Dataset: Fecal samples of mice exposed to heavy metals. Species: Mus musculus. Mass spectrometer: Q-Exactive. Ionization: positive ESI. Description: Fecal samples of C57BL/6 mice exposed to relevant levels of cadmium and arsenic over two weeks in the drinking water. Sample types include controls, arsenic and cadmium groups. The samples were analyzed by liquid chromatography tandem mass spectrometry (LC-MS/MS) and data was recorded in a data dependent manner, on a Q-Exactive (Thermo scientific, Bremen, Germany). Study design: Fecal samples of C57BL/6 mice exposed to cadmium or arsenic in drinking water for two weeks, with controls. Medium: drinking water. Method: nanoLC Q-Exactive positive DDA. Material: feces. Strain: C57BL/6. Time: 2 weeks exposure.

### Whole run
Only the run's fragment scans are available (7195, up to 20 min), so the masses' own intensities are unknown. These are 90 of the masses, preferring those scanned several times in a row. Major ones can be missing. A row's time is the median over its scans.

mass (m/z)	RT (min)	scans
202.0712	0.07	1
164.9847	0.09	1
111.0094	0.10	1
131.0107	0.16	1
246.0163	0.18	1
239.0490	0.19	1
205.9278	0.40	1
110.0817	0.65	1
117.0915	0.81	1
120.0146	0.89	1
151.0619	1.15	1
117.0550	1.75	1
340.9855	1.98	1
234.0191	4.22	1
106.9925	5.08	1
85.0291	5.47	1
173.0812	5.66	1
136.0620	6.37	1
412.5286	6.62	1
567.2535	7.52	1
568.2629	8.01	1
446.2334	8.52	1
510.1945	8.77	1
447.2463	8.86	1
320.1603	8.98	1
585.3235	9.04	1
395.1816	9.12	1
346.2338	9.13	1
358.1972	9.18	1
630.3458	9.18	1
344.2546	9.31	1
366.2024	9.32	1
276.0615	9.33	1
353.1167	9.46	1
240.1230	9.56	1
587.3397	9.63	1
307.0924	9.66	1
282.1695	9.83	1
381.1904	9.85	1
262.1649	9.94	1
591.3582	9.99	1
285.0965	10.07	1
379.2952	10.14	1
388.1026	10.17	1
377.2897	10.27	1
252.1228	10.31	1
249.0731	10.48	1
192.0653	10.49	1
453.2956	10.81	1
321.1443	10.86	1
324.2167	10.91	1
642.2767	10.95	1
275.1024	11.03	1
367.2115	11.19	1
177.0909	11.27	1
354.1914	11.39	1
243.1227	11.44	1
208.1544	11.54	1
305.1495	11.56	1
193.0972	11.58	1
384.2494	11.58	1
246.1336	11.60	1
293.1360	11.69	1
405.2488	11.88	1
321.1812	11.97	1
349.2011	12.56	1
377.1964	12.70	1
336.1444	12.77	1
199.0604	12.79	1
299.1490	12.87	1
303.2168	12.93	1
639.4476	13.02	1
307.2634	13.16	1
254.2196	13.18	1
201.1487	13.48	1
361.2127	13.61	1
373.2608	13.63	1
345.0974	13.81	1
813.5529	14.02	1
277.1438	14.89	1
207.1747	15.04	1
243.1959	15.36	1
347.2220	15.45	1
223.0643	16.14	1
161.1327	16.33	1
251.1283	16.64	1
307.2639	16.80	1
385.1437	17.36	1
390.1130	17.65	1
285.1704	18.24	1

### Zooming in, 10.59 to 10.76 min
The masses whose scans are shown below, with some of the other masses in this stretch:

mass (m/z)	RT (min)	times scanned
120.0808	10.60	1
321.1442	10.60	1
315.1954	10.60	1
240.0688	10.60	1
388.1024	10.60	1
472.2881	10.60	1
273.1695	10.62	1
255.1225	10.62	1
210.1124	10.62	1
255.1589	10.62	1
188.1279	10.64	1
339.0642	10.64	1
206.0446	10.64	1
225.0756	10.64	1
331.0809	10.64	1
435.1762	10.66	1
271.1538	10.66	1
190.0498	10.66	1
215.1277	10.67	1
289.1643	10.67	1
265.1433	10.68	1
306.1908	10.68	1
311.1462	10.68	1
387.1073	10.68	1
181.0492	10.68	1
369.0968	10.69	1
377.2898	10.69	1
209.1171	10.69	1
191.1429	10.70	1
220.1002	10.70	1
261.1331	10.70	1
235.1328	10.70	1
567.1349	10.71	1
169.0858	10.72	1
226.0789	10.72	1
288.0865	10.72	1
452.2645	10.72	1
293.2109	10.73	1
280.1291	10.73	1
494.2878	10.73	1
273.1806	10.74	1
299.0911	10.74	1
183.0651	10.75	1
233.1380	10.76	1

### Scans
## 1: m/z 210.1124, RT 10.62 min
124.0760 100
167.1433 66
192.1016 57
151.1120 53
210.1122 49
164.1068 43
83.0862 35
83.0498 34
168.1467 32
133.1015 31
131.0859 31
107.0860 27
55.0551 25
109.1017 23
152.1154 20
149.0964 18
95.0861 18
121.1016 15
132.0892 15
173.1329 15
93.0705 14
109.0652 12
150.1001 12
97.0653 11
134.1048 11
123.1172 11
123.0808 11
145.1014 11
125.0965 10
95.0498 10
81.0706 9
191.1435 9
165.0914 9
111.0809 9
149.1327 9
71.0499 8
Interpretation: Likely formula C11H15NO3 ([M+H]+, ion C11H16NO3+). A better scan would help confirm this. Estimated probability 0.71.
Peak formulas, by exact mass:
- 55.0551 = C4H7+ (loss of C7H9NO3)
- 71.0499 = C4H7O+ (loss of C7H9NO2)
- 81.0706 = C6H9+ (loss of C5H7NO3)
- 83.0498 = C5H7O+ (loss of C6H9NO2)
- 83.0862 = C6H11+ (loss of C5H5NO3)
- 93.0705 = C7H9+ (loss of C4H7NO3)
- 95.0498 = C6H7O+ (loss of C5H9NO2)
- 95.0861 = C7H11+ (loss of C4H5NO3)
- 97.0653 = C6H9O+ (loss of C5H7NO2)
- 107.0860 = C8H11+ (loss of C3H5NO3)
- 109.0652 = C7H9O+ (loss of C4H7NO2)
- 109.1017 = C8H13+ (loss of C3H3NO3)
- 111.0809 = C7H11O+ (loss of C4H5NO2)
- 121.1016 = C9H13+ (loss of C2H3NO3)
- 123.0808 = C8H11O+ (loss of C3H5NO2)
- 123.1172 = C9H15+ (loss of C2HNO3)
- 124.0760 = C7H10NO+ (loss of C4H6O2)
- 125.0965 = C8H13O+ (loss of C3H3NO2)
- 131.0859 = C10H11+ (loss of CH5NO3)
- 133.1015 = C10H13+ (loss of CH3NO3)
- 149.0964 = C10H13O+ (loss of CH3NO2)
- 151.1120 = C10H15O+ (loss of CHNO2)
- 164.1068 = C10H14NO+ (loss of CH2O2)
- 165.0914 = C10H13O2+ (loss of CH3NO)
- 192.1016 = C11H14NO2+ (loss of H2O)
- 210.1122 = C11H16NO3+ (precursor)

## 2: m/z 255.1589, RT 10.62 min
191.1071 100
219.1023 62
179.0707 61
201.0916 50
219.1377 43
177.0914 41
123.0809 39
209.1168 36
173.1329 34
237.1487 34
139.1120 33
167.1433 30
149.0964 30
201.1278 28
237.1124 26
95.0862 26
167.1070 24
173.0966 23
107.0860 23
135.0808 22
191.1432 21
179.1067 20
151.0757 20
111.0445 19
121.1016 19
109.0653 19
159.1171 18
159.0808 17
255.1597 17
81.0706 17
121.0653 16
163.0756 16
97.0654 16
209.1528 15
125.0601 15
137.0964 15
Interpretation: Likely formula C14H22O4 ([M+H]+, ion C14H23O4+). A better scan would help confirm this. Estimated probability 0.80.
Peak formulas, by exact mass:
- 81.0706 = C6H9+ (loss of C8H14O4)
- 95.0862 = C7H11+ (loss of C7H12O4)
- 97.0654 = C6H9O+ (loss of C8H14O3)
- 107.0860 = C8H11+ (loss of C6H12O4)
- 109.0653 = C7H9O+ (loss of C7H14O3)
- 111.0445 = C6H7O2+ (loss of C8H16O2)
- 121.0653 = C8H9O+ (loss of C6H14O3)
- 121.1016 = C9H13+ (loss of C5H10O4)
- 123.0809 = C8H11O+ (loss of C6H12O3)
- 125.0601 = C7H9O2+ (loss of C7H14O2)
- 135.0808 = C9H11O+ (loss of C5H12O3)
- 137.0964 = C9H13O+ (loss of C5H10O3)
- 139.1120 = C9H15O+ (loss of C5H8O3)
- 149.0964 = C10H13O+ (loss of C4H10O3)
- 151.0757 = C9H11O2+ (loss of C5H12O2)
- 159.0808 = C11H11O+
- 159.1171 = C12H15+
- 167.1070 = C10H15O2+ (loss of C4H8O2)
- 167.1433 = C11H19O+ (loss of C3H4O3)
- 173.0966 = C12H13O+
- 173.1329 = C13H17+
- 177.0914 = C11H13O2+
- 179.1067 = C11H15O2+ (loss of C3H8O2)
- 191.1071 = C12H15O2+
- 191.1432 = C13H19O+ (loss of CH2O2 + H2O)
- 201.1278 = C14H17O+ (loss of 3 H2O)
- 219.1377 = C14H19O2+ (loss of 2 H2O)
- 237.1487 = C14H21O3+ (loss of H2O)
- 255.1597 = C14H23O4+ (precursor)

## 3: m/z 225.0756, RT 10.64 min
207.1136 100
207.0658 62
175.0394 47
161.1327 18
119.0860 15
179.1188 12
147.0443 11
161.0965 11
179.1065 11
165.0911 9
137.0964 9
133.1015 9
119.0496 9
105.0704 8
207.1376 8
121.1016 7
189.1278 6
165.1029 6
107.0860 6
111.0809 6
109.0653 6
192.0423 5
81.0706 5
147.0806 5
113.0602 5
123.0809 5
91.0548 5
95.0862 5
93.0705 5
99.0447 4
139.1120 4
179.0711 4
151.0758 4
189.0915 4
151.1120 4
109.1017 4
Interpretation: The ion is C11H13O5+.

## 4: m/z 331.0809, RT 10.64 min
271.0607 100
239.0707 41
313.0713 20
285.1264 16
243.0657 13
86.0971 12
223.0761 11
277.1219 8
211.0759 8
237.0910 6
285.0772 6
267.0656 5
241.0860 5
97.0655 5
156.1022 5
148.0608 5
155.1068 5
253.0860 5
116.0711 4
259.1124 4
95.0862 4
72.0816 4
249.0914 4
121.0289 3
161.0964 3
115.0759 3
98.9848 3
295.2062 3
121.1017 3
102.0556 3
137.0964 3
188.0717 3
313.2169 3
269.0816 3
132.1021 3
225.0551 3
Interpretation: Neutral losses: H2O to 313.0713, C2H4O2 to 271.0607. Low-mass fragments fit 97.0655 C6H9O+, 86.0971 C5H12N+. Candidate ion formulas, none certain: C12H16ClN4O5+, score 0.15. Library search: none.

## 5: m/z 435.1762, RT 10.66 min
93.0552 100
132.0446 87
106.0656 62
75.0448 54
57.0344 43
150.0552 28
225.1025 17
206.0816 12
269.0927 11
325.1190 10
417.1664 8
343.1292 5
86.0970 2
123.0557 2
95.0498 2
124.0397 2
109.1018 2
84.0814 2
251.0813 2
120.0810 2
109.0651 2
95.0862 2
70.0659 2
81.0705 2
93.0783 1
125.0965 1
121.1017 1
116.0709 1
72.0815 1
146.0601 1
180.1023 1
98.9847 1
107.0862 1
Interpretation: Likely formula C21H26N2O8 ([M+H]+, ion C21H27N2O8+). Estimated probability 0.85. Likely class: Benzene and substituted derivatives.
Peak formulas, by exact mass:
- 57.0344 = C3H5O+
- 75.0448 = C3H7O2+
- 93.0552 = C3H9O3+
- 106.0656 = C7H8N+
- 132.0446 = C8H6NO+
- 150.0552 = C8H8NO2+
- 206.0816 = C11H12NO3+
- 225.1025 = C14H13N2O+
- 269.0927 = C15H13N2O3+ (loss of C6H14O5)
- 325.1190 = C18H17N2O4+
- 343.1292 = C18H19N2O5+ (loss of C3H8O3)
- 417.1664 = C21H25N2O7+ (loss of H2O)
Chance of each structure for C21H26N2O8 [M+H]+:
- 20% O=C(Nc1ccc(Cc2ccc(NC(=O)OCC(O)CO)cc2)cc1)OCC(O)CO (in silico)
- 3% O=C(Nc1ccc(Cc2ccc(NC(=O)OC(CO)CO)cc2)cc1)OC(CO)CO
- 77% something else

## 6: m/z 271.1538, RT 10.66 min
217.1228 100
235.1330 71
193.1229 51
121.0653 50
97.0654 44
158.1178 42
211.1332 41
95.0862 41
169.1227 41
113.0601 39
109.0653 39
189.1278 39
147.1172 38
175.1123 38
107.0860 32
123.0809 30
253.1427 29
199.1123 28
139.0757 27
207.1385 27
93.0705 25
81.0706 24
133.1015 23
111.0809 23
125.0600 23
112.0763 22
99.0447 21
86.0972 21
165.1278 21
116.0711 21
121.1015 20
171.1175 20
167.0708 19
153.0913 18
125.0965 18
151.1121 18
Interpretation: Neutral losses: 2 H2O to 235.1330, 3 H2O to 217.1228, C2H4O2 to 211.1332, CH2O2 + H2O to 207.1385. Low-mass fragments fit 171.1175 C13H15+, 147.1172 C11H15+, 133.1015 C10H13+, 121.1015 C9H13+, 107.0860 C8H11+, 97.0654 C6H9O+, 95.0862 C7H11+, 93.0705 C7H9+, 86.0972 C5H12N+, 81.0706 C6H9+. Possible markers: 86.0972 (leucine or isoleucine immonium). No formula scored well. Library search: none.

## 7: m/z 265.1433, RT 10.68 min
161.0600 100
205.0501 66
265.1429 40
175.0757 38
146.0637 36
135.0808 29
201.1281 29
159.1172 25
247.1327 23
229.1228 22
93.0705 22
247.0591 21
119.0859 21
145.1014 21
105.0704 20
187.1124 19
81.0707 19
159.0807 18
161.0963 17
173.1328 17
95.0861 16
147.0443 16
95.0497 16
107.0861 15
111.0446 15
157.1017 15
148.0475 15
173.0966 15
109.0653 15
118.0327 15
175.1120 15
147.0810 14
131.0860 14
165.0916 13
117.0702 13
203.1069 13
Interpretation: Likely formula C15H20O4 ([M+H]+, ion C15H21O4+). Estimated probability 0.84.
Peak formulas, by exact mass:
- 81.0707 = C6H9+ (loss of C9H12O4)
- 93.0705 = C7H9+ (loss of C8H12O4)
- 95.0497 = C6H7O+ (loss of C9H14O3)
- 95.0861 = C7H11+ (loss of C8H10O4)
- 105.0704 = C8H9+ (loss of C7H12O4)
- 107.0861 = C8H11+ (loss of C7H10O4)
- 109.0653 = C7H9O+ (loss of C8H12O3)
- 111.0446 = C6H7O2+ (loss of C9H14O2)
- 117.0702 = C9H9+ (loss of C6H12O4)
- 119.0859 = C9H11+ (loss of C6H10O4)
- 131.0860 = C10H11+ (loss of C5H10O4)
- 135.0808 = C9H11O+ (loss of C6H10O3)
- 145.1014 = C11H13+ (loss of C4H8O4)
- 147.0443 = C9H7O2+ (loss of C6H14O2)
- 147.0810 = C10H11O+ (loss of C5H10O3)
- 157.1017 = C12H13+ (loss of C3H8O4)
- 159.0807 = C11H11O+ (loss of C4H10O3)
- 159.1172 = C12H15+ (loss of C3H6O4)
- 161.0600 = C10H9O2+ (loss of C5H12O2)
- 161.0963 = C11H13O+ (loss of C4H8O3)
- 165.0916 = C10H13O2+ (loss of C5H8O2)
- 173.0966 = C12H13O+ (loss of C3H8O3)
- 173.1328 = C13H17+ (loss of C2H4O4)
- 175.0757 = C11H11O2+ (loss of C4H10O2)
- 175.1120 = C12H15O+ (loss of C3H6O3)
- 187.1124 = C13H15O+ (loss of C2H6O3)
- 201.1281 = C14H17O+ (loss of CH2O2 + H2O)
- 203.1069 = C13H15O2+ (loss of C2H6O2)
- 229.1228 = C15H17O2+ (loss of 2 H2O)
- 247.1327 = C15H19O3+ (loss of H2O)
- 265.1429 = C15H21O4+ (precursor)

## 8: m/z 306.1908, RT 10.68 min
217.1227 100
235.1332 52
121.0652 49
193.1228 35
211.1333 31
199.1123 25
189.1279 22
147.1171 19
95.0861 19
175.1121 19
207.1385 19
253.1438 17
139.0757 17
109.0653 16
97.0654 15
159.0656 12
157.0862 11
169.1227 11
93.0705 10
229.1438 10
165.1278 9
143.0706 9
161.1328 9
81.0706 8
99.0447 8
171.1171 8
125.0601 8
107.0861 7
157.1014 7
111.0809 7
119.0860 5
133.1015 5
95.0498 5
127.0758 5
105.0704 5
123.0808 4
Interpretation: Likely formula C14H24O6 ([M+NH4]+, ion C14H28NO6+). Estimated probability 0.98.
Peak formulas, by exact mass:
- 81.0706 = C6H9+
- 93.0705 = C7H9+
- 95.0498 = C6H7O+
- 95.0861 = C7H11+
- 97.0654 = C6H9O+
- 99.0447 = C5H7O2+
- 105.0704 = C8H9+
- 107.0861 = C8H11+
- 109.0653 = C7H9O+
- 111.0809 = C7H11O+ (loss of C7H17NO5)
- 119.0860 = C9H11+
- 121.0652 = C8H9O+
- 125.0601 = C7H9O2+
- 127.0758 = C7H11O2+ (loss of C7H17NO4)
- 133.1015 = C10H13+
- 139.0757 = C8H11O2+
- 143.0706 = C7H11O3+ (loss of C7H17NO3)
- 147.1171 = C11H15+
- 157.0862 = C8H13O3+ (loss of C6H15NO3)
- 157.1014 = C12H13+
- 159.0656 = C7H11O4+ (loss of C7H17NO2)
- 161.1328 = C12H17+
- 165.1278 = C11H17O+
- 169.1227 = C10H17O2+ (loss of C4H11NO4)
- 171.1171 = C13H15+
- 175.1121 = C12H15O+
- 189.1279 = C13H17O+
- 193.1228 = C12H17O2+
- 207.1385 = C13H19O2+
- 211.1333 = C12H19O3+
- 217.1227 = C14H17O2+
- 229.1438 = C12H21O4+ (loss of C2H7NO2)
- 235.1332 = C14H19O3+
- 253.1438 = C14H21O4+ (loss of 2 H2O + NH3)
Chance of each structure for C14H24O6 [M+NH4]+:
- 29% 3,10-dihydroxy-4,9-dimethyldodec-6-enedioic acid, CC(CC=CCC(C)C(O)CC(=O)O)C(O)CC(=O)O
- 71% something else

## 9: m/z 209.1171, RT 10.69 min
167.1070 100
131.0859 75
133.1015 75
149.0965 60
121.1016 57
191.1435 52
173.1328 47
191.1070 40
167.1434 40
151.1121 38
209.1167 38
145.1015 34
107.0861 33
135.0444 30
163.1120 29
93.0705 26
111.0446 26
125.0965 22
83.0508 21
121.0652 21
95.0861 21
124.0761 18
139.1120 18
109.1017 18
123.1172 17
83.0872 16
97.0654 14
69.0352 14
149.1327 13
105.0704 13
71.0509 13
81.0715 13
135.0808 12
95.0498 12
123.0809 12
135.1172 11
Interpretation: The ion is C12H17O3+. Estimated probability 1.00.
Peak formulas, by exact mass:
- 93.0705 = C7H9+ (loss of C5H8O3)
- 95.0498 = C6H7O+ (loss of C6H10O2)
- 95.0861 = C7H11+ (loss of C5H6O3)
- 97.0654 = C6H9O+ (loss of C6H8O2)
- 105.0704 = C8H9+ (loss of C4H8O3)
- 107.0861 = C8H11+ (loss of C4H6O3)
- 109.1017 = C8H13+ (loss of C4H4O3)
- 111.0446 = C6H7O2+ (loss of C6H10O)
- 121.0652 = C8H9O+ (loss of C4H8O2)
- 121.1016 = C9H13+ (loss of C3H4O3)
- 123.0809 = C8H11O+ (loss of C4H6O2)
- 123.1172 = C9H15+ (loss of C3H2O3)
- 125.0965 = C8H13O+ (loss of C4H4O2)
- 131.0859 = C10H11+ (loss of C2H6O3)
- 133.1015 = C10H13+ (loss of C2H4O3)
- 135.0444 = C8H7O2+ (loss of C4H10O)
- 135.0808 = C9H11O+ (loss of C3H6O2)
- 135.1172 = C10H15+ (loss of C2H2O3)
- 139.1120 = C9H15O+ (loss of C3H2O2)
- 145.1015 = C11H13+ (loss of CH2O2 + H2O)
- 149.0965 = C10H13O+ (loss of C2H4O2)
- 151.1121 = C10H15O+ (loss of C2H2O2)
- 163.1120 = C11H15O+ (loss of CH2O2)
- 167.1070 = C10H15O2+ (loss of C2H2O)
- 191.1070 = C12H15O2+ (loss of H2O)
- 209.1167 = C12H17O3+ (precursor)

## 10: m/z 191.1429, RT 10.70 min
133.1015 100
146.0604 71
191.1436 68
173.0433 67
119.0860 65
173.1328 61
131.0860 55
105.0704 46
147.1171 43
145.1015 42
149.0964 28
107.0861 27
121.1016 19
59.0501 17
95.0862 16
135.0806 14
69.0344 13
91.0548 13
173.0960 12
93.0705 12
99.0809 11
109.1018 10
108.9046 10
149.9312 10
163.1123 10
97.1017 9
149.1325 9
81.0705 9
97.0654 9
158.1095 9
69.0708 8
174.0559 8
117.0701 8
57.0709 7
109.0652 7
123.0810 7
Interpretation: The ion is C13H19O+. Estimated probability 0.97.
Peak formulas, by exact mass:
- 57.0709 = C4H9+ (loss of C9H10O)
- 59.0501 = C3H7O+ (loss of C10H12)
- 69.0344 = C4H5O+ (loss of C9H14)
- 69.0708 = C5H9+ (loss of C8H10O)
- 81.0705 = C6H9+ (loss of C7H10O)
- 91.0548 = C7H7+ (loss of C6H12O)
- 93.0705 = C7H9+ (loss of C6H10O)
- 95.0862 = C7H11+ (loss of C6H8O)
- 97.0654 = C6H9O+ (loss of C7H10)
- 97.1017 = C7H13+ (loss of C6H6O)
- 99.0809 = C6H11O+ (loss of C7H8)
- 105.0704 = C8H9+ (loss of C5H10O)
- 107.0861 = C8H11+ (loss of C5H8O)
- 109.0652 = C7H9O+ (loss of C6H10)
- 109.1018 = C8H13+ (loss of C5H6O)
- 117.0701 = C9H9+ (loss of C4H10O)
- 119.0860 = C9H11+ (loss of C4H8O)
- 121.1016 = C9H13+ (loss of C4H6O)
- 123.0810 = C8H11O+ (loss of C5H8)
- 131.0860 = C10H11+ (loss of C3H8O)
- 133.1015 = C10H13+ (loss of C3H6O)
- 135.0806 = C9H11O+ (loss of C4H8)
- 145.1015 = C11H13+ (loss of C2H6O)
- 147.1171 = C11H15+ (loss of C2H4O)
- 149.0964 = C10H13O+ (loss of C3H6)
- 149.1325 = C11H17+ (loss of C2H2O)
- 163.1123 = C11H15O+ (loss of C2H4)
- 173.1328 = C13H17+ (loss of H2O)
- 191.1436 = C13H19O+ (precursor)

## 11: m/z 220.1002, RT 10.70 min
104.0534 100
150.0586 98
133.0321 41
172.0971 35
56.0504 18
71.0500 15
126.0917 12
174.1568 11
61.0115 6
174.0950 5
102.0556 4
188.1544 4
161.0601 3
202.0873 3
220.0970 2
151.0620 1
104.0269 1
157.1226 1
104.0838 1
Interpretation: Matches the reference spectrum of Met-C4:0. Formula C9H17NO3S, ion [M+H]+, structure CCCC(=O)NC(CCSC)C(=O)O.
Peak formulas, by exact mass:
- 56.0504 = C3H6N+ (loss of C6H12O3S)
- 61.0115 = C2H5S+ (loss of C7H13NO3)
- 71.0500 = C4H7O+ (loss of C5H11NO2S)
- 102.0556 = C4H8NO2+ (loss of C5H10OS)
- 104.0534 = C4H10NS+ (loss of C5H8O3)
- 126.0917 = C7H12NO+ (loss of C2H6O2S)
- 133.0321 = C5H9O2S+ (loss of C4H9NO)
- 150.0586 = C5H12NO2S+ (loss of C4H6O)
- 157.1226 = C9H17O2+ (loss of HNOS)
- 172.0971 = C8H14NO3+ (loss of CH4S)
- 174.0950 = C8H16NOS+ (loss of CH2O2)

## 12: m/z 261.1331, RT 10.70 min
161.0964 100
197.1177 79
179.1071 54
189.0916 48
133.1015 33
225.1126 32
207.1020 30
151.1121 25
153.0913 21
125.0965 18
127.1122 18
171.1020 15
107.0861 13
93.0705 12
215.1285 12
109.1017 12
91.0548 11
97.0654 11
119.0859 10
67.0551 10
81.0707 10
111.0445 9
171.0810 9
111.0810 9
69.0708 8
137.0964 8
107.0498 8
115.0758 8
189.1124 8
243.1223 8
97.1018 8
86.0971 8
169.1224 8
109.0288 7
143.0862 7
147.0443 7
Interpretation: Likely formula C12H20O6 ([M+H]+, ion C12H21O6+). Estimated probability 0.93.
Peak formulas, by exact mass:
- 67.0551 = C5H7+ (loss of C7H14O6)
- 69.0708 = C5H9+ (loss of C7H12O6)
- 81.0707 = C6H9+ (loss of C6H12O6)
- 91.0548 = C7H7+
- 93.0705 = C7H9+ (loss of C5H12O6)
- 97.0654 = C6H9O+ (loss of C6H12O5)
- 97.1018 = C7H13+ (loss of C5H8O6)
- 107.0498 = C7H7O+
- 107.0861 = C8H11+ (loss of C4H10O6)
- 109.0288 = C6H5O2+
- 109.1017 = C8H13+ (loss of C4H8O6)
- 111.0445 = C6H7O2+ (loss of C6H14O4)
- 111.0810 = C7H11O+ (loss of C5H10O5)
- 115.0758 = C6H11O2+ (loss of C6H10O4)
- 119.0859 = C9H11+
- 125.0965 = C8H13O+ (loss of C4H8O5)
- 127.1122 = C8H15O+ (loss of C4H6O5)
- 133.1015 = C10H13+
- 137.0964 = C9H13O+ (loss of C3H8O5)
- 143.0862 = C11H11+
- 147.0443 = C9H7O2+
- 151.1121 = C10H15O+ (loss of C2H6O5)
- 153.0913 = C9H13O2+ (loss of C3H8O4)
- 161.0964 = C11H13O+
- 169.1224 = C10H17O2+ (loss of C2H4O4)
- 171.0810 = C12H11O+
- 171.1020 = C9H15O3+ (loss of C3H6O3)
- 179.1071 = C11H15O2+
- 189.0916 = C12H13O2+
- 189.1124 = C9H17O4+ (loss of C3H4O2)
- 197.1177 = C11H17O3+ (loss of CH2O2 + H2O)
- 207.1020 = C12H15O3+ (loss of 3 H2O)
- 215.1285 = C11H19O4+ (loss of CH2O2)
- 225.1126 = C12H17O4+ (loss of 2 H2O)
- 243.1223 = C12H19O5+ (loss of H2O)
Chance of each structure for C12H20O6 [M+H]+:
- 7% O=C(O)CCCCCCCC(=O)CC(O)C(=O)O (in silico)
- 4% 8-[(2S,4S)-2,4-dihydroxy-3-oxooxolan-2-yl]octanoic acid, O=C(O)CCCCCCCC1(O)OCC(O)C1=O
- 89% something else

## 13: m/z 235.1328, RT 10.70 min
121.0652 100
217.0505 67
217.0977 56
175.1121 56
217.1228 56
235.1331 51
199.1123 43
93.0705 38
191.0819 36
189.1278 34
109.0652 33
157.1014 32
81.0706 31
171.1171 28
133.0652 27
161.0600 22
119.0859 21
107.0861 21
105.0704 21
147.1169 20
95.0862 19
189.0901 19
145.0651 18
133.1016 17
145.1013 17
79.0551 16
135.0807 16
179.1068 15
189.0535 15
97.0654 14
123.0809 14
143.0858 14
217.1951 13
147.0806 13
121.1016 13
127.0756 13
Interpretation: The ion is C14H19O3+. Estimated probability 1.00.
Peak formulas, by exact mass:
- 79.0551 = C6H7+ (loss of C8H12O3)
- 81.0706 = C6H9+ (loss of C8H10O3)
- 93.0705 = C7H9+ (loss of C7H10O3)
- 95.0862 = C7H11+ (loss of C7H8O3)
- 97.0654 = C6H9O+ (loss of C8H10O2)
- 105.0704 = C8H9+ (loss of C6H10O3)
- 107.0861 = C8H11+ (loss of C6H8O3)
- 109.0652 = C7H9O+ (loss of C7H10O2)
- 119.0859 = C9H11+ (loss of C5H8O3)
- 121.0652 = C8H9O+ (loss of C6H10O2)
- 121.1016 = C9H13+ (loss of C5H6O3)
- 123.0809 = C8H11O+ (loss of C6H8O2)
- 127.0756 = C7H11O2+ (loss of C7H8O)
- 133.0652 = C9H9O+ (loss of C5H10O2)
- 133.1016 = C10H13+ (loss of C4H6O3)
- 135.0807 = C9H11O+ (loss of C5H8O2)
- 143.0858 = C11H11+ (loss of C3H8O3)
- 145.0651 = C10H9O+ (loss of C4H10O2)
- 145.1013 = C11H13+ (loss of C3H6O3)
- 147.0806 = C10H11O+ (loss of C4H8O2)
- 147.1169 = C11H15+ (loss of C3H4O3)
- 157.1014 = C12H13+ (loss of C2H6O3)
- 161.0600 = C10H9O2+ (loss of C4H10O)
- 171.1171 = C13H15+ (loss of CH2O2 + H2O)
- 175.1121 = C12H15O+ (loss of C2H4O2)
- 179.1068 = C11H15O2+ (loss of C3H4O)
- 189.1278 = C13H17O+ (loss of CH2O2)
- 199.1123 = C14H15O+ (loss of 2 H2O)
- 217.1228 = C14H17O2+ (loss of H2O)
- 235.1331 = C14H19O3+ (precursor)

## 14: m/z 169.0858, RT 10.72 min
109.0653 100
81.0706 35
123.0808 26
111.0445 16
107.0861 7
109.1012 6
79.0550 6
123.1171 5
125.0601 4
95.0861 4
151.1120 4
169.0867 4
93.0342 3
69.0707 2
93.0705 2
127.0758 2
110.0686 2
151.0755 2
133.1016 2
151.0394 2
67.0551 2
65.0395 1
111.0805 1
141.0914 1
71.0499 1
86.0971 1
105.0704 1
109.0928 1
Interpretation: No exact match. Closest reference: 4-hydroxy-3-methylbenzoic acid, Cc1cc(C(=O)O)ccc1O ([M+H]+ 153.0546), shifted by +16.0313 (+CH4). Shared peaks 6, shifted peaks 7. Ion C9H13O3+, neutral C9H12O3. The link is tentative.
Peak formulas, by exact mass:
- 65.0395 = C5H5+ (loss of C4H8O3)
- 67.0551 = C5H7+ (loss of C4H6O3)
- 69.0707 = C5H9+ (loss of C4H4O3)
- 71.0499 = C4H7O+ (loss of C5H6O2)
- 79.0550 = C6H7+ (loss of C3H6O3)
- 81.0706 = C6H9+ (loss of C3H4O3)
- 93.0705 = C7H9+ (loss of C2H4O3)
- 95.0861 = C7H11+ (loss of C2H2O3)
- 107.0861 = C8H11+ (loss of CH2O3)
- 109.0653 = C7H9O+ (loss of C2H4O2)
- 111.0445 = C6H7O2+ (loss of C3H6O)
- 111.0805 = C7H11O+ (loss of C2H2O2)
- 123.0808 = C8H11O+ (loss of CH2O2)
- 125.0601 = C7H9O2+ (loss of C2H4O)
- 127.0758 = C7H11O2+ (loss of C2H2O)
- 141.0914 = C8H13O2+ (loss of CO)
- 151.0755 = C9H11O2+ (loss of H2O)
- 169.0867 = C9H13O3+ (precursor)

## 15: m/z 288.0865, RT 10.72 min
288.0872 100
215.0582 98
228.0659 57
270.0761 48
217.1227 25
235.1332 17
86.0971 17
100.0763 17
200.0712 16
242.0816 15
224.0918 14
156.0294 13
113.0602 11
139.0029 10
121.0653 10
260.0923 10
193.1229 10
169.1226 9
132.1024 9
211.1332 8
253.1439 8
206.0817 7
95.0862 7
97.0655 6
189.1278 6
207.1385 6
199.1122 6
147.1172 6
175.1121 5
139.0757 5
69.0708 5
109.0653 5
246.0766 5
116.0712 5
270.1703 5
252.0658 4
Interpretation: Ion C15H14NO5+; neutral C15H13NO5, RDBE 10; structure open.
Peak formulas, by exact mass:
- 69.0708 = C5H9+
- 97.0655 = C6H9O+ (loss of C9H5NO4)
- 109.0653 = C7H9O+ (loss of C8H5NO4)
- 113.0602 = C6H9O2+ (loss of C9H5NO3)
- 121.0653 = C8H9O+ (loss of C7H5NO4)
- 156.0294 = C6H6NO4+ (loss of C9H8O)
- 200.0712 = C12H10NO2+ (loss of C3H4O3)
- 206.0817 = C11H12NO3+ (loss of C4H2O2)
- 215.0582 = C12H9NO3+•
- 228.0659 = C13H10NO3+ (loss of C2H4O2)
- 242.0816 = C14H12NO3+ (loss of CH2O2)
- 246.0766 = C13H12NO4+ (loss of C2H2O)
- 252.0658 = C15H10NO3+ (loss of 2 H2O)
- 260.0923 = C14H14NO4+ (loss of CO)
- 270.0761 = C15H12NO4+ (loss of H2O)
- 288.0872 = C15H14NO5+ (precursor)

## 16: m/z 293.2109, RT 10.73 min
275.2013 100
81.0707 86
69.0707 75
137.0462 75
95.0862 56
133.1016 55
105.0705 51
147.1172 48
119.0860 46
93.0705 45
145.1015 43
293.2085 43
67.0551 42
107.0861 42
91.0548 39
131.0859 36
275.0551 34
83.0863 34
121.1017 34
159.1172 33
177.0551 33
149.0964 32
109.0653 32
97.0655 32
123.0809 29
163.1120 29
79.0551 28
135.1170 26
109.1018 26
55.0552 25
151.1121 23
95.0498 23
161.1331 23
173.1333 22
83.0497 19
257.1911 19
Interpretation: The ion is C18H29O3+. Estimated probability 1.00. Likely class: Fatty Acyls.
Peak formulas, by exact mass:
- 55.0552 = C4H7+
- 67.0551 = C5H7+
- 69.0707 = C5H9+
- 79.0551 = C6H7+
- 81.0707 = C6H9+
- 83.0497 = C5H7O+
- 83.0863 = C6H11+
- 91.0548 = C7H7+
- 93.0705 = C7H9+
- 95.0498 = C6H7O+ (loss of C12H22O2)
- 95.0862 = C7H11+ (loss of C11H18O3)
- 97.0655 = C6H9O+ (loss of C12H20O2)
- 105.0705 = C8H9+ (loss of C10H20O3)
- 107.0861 = C8H11+ (loss of C10H18O3)
- 109.0653 = C7H9O+ (loss of C11H20O2)
- 109.1018 = C8H13+ (loss of C10H16O3)
- 119.0860 = C9H11+ (loss of C9H18O3)
- 121.1017 = C9H13+ (loss of C9H16O3)
- 123.0809 = C8H11O+ (loss of C10H18O2)
- 131.0859 = C10H11+ (loss of C8H18O3)
- 133.1016 = C10H13+ (loss of C8H16O3)
- 135.1170 = C10H15+ (loss of C8H14O3)
- 145.1015 = C11H13+ (loss of C7H16O3)
- 147.1172 = C11H15+ (loss of C7H14O3)
- 149.0964 = C10H13O+ (loss of C8H16O2)
- 151.1121 = C10H15O+ (loss of C8H14O2)
- 159.1172 = C12H15+ (loss of C6H14O3)
- 161.1331 = C12H17+ (loss of C6H12O3)
- 163.1120 = C11H15O+ (loss of C7H14O2)
- 173.1333 = C13H17+ (loss of C5H12O3)
- 257.1911 = C18H25O+ (loss of 2 H2O)
- 275.2013 = C18H27O2+ (loss of H2O)

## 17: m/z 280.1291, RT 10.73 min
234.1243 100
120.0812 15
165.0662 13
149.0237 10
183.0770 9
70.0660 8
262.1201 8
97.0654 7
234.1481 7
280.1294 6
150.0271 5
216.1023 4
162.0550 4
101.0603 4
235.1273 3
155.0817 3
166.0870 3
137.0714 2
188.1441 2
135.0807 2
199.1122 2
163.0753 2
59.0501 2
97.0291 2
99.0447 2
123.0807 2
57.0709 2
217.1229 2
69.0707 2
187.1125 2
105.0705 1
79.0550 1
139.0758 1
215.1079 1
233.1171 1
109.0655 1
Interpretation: Ion formula probably C13H18N3O4+. Estimated probability 0.51.
Peak formulas, by exact mass:
- 70.0660 = C4H8N+
- 97.0654 = C6H9O+ (loss of C7H9N3O3)
- 120.0812 = C8H10N+ (loss of C5H8N2O4)
- 149.0237 = C8H5O3+ (loss of C5H13N3O)
- 165.0662 = C8H9N2O2+ (loss of C5H9NO2)
- 183.0770 = C8H11N2O3+ (loss of C5H7NO)
- 234.1243 = C12H16N3O2+ (loss of CH2O2)
- 262.1201 = C13H16N3O3+ (loss of H2O)
- 280.1294 = C13H18N3O4+ (precursor)
Chance of each structure for C13H17N3O4 [M+H]+:
- 30% Cc1nn(C)c(=O)c(C(=O)N2CCCC2C(=O)O)c1C
- 70% something else

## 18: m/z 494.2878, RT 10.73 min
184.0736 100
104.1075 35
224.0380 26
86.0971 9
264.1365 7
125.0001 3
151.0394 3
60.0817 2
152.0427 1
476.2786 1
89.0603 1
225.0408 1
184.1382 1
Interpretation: The ion is C23H45NO8P+. Estimated probability 0.99. Likely class: Glycerophospholipids.
Peak formulas, by exact mass:
- 86.0971 = C5H12N+
- 104.1075 = C5H14NO+
- 184.0736 = C5H15NO4P+
- 264.1365 = C11H23NO4P+

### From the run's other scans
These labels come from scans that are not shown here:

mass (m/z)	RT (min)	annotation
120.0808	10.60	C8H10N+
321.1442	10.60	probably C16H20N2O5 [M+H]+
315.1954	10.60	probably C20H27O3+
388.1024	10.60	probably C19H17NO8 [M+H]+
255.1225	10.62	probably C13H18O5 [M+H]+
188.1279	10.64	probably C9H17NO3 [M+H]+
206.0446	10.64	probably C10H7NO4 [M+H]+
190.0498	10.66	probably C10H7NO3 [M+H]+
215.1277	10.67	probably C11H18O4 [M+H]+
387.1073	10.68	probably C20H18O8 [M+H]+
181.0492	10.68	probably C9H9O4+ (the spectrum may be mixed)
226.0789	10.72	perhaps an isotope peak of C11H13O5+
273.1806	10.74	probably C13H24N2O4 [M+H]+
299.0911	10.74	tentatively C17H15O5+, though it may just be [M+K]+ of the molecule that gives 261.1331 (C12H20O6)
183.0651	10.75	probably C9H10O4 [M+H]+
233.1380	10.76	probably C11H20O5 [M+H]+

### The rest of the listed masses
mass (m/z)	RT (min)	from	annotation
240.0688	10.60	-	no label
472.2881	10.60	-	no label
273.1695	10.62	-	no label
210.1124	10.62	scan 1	probably C11H15NO3 [M+H]+
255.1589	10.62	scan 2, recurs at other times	probably C14H22O4 [M+H]+ (perhaps background, or a peak's tail)
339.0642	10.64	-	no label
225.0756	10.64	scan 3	probably C11H13O5+
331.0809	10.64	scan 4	no label
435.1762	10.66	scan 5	probably C21H26N2O8 [M+H]+
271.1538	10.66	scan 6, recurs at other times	no label (perhaps background, or a peak's tail)
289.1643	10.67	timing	probably [M+H]+ of the molecule that gives 306.1908 (C14H24O6)
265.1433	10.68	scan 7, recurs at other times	probably C15H20O4 [M+H]+ (perhaps background, or a peak's tail)
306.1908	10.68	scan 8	probably C14H24O6 [M+NH4]+
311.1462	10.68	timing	probably [M+Na]+ of the molecule that gives 306.1908 (C14H24O6)
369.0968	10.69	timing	probably [M+H-H2O]+ of the molecule that gives 387.1073 (C20H18O8)
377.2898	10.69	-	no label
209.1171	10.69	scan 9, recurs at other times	C12H17O3+ (perhaps background, or a peak's tail)
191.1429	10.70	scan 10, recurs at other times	C13H19O+ (perhaps background, or a peak's tail)
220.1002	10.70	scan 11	putatively Met-C4:0, C9H17NO3S [M+H]+
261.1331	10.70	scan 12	probably C12H20O6 [M+H]+
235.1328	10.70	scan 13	C14H19O3+
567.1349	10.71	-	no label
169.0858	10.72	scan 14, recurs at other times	probably C9H12O3 [M+H]+ (perhaps background, or a peak's tail)
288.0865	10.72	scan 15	C15H14NO5+
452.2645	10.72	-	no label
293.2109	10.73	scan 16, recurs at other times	C18H29O3+ (perhaps background, or a peak's tail)
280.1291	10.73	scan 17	tentatively C13H18N3O4+
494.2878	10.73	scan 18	C23H45NO8P+

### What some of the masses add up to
- At 10.68 min, 3 masses probably come from one molecule, C14H24O6: 306.1908 [M+NH4]+, 289.1643 [M+H]+ and 311.1462 [M+Na]+.
- At 10.68 min, 2 masses probably come from one molecule, C20H18O8: 387.1073 [M+H]+ and 369.0968 [M+H-H2O]+.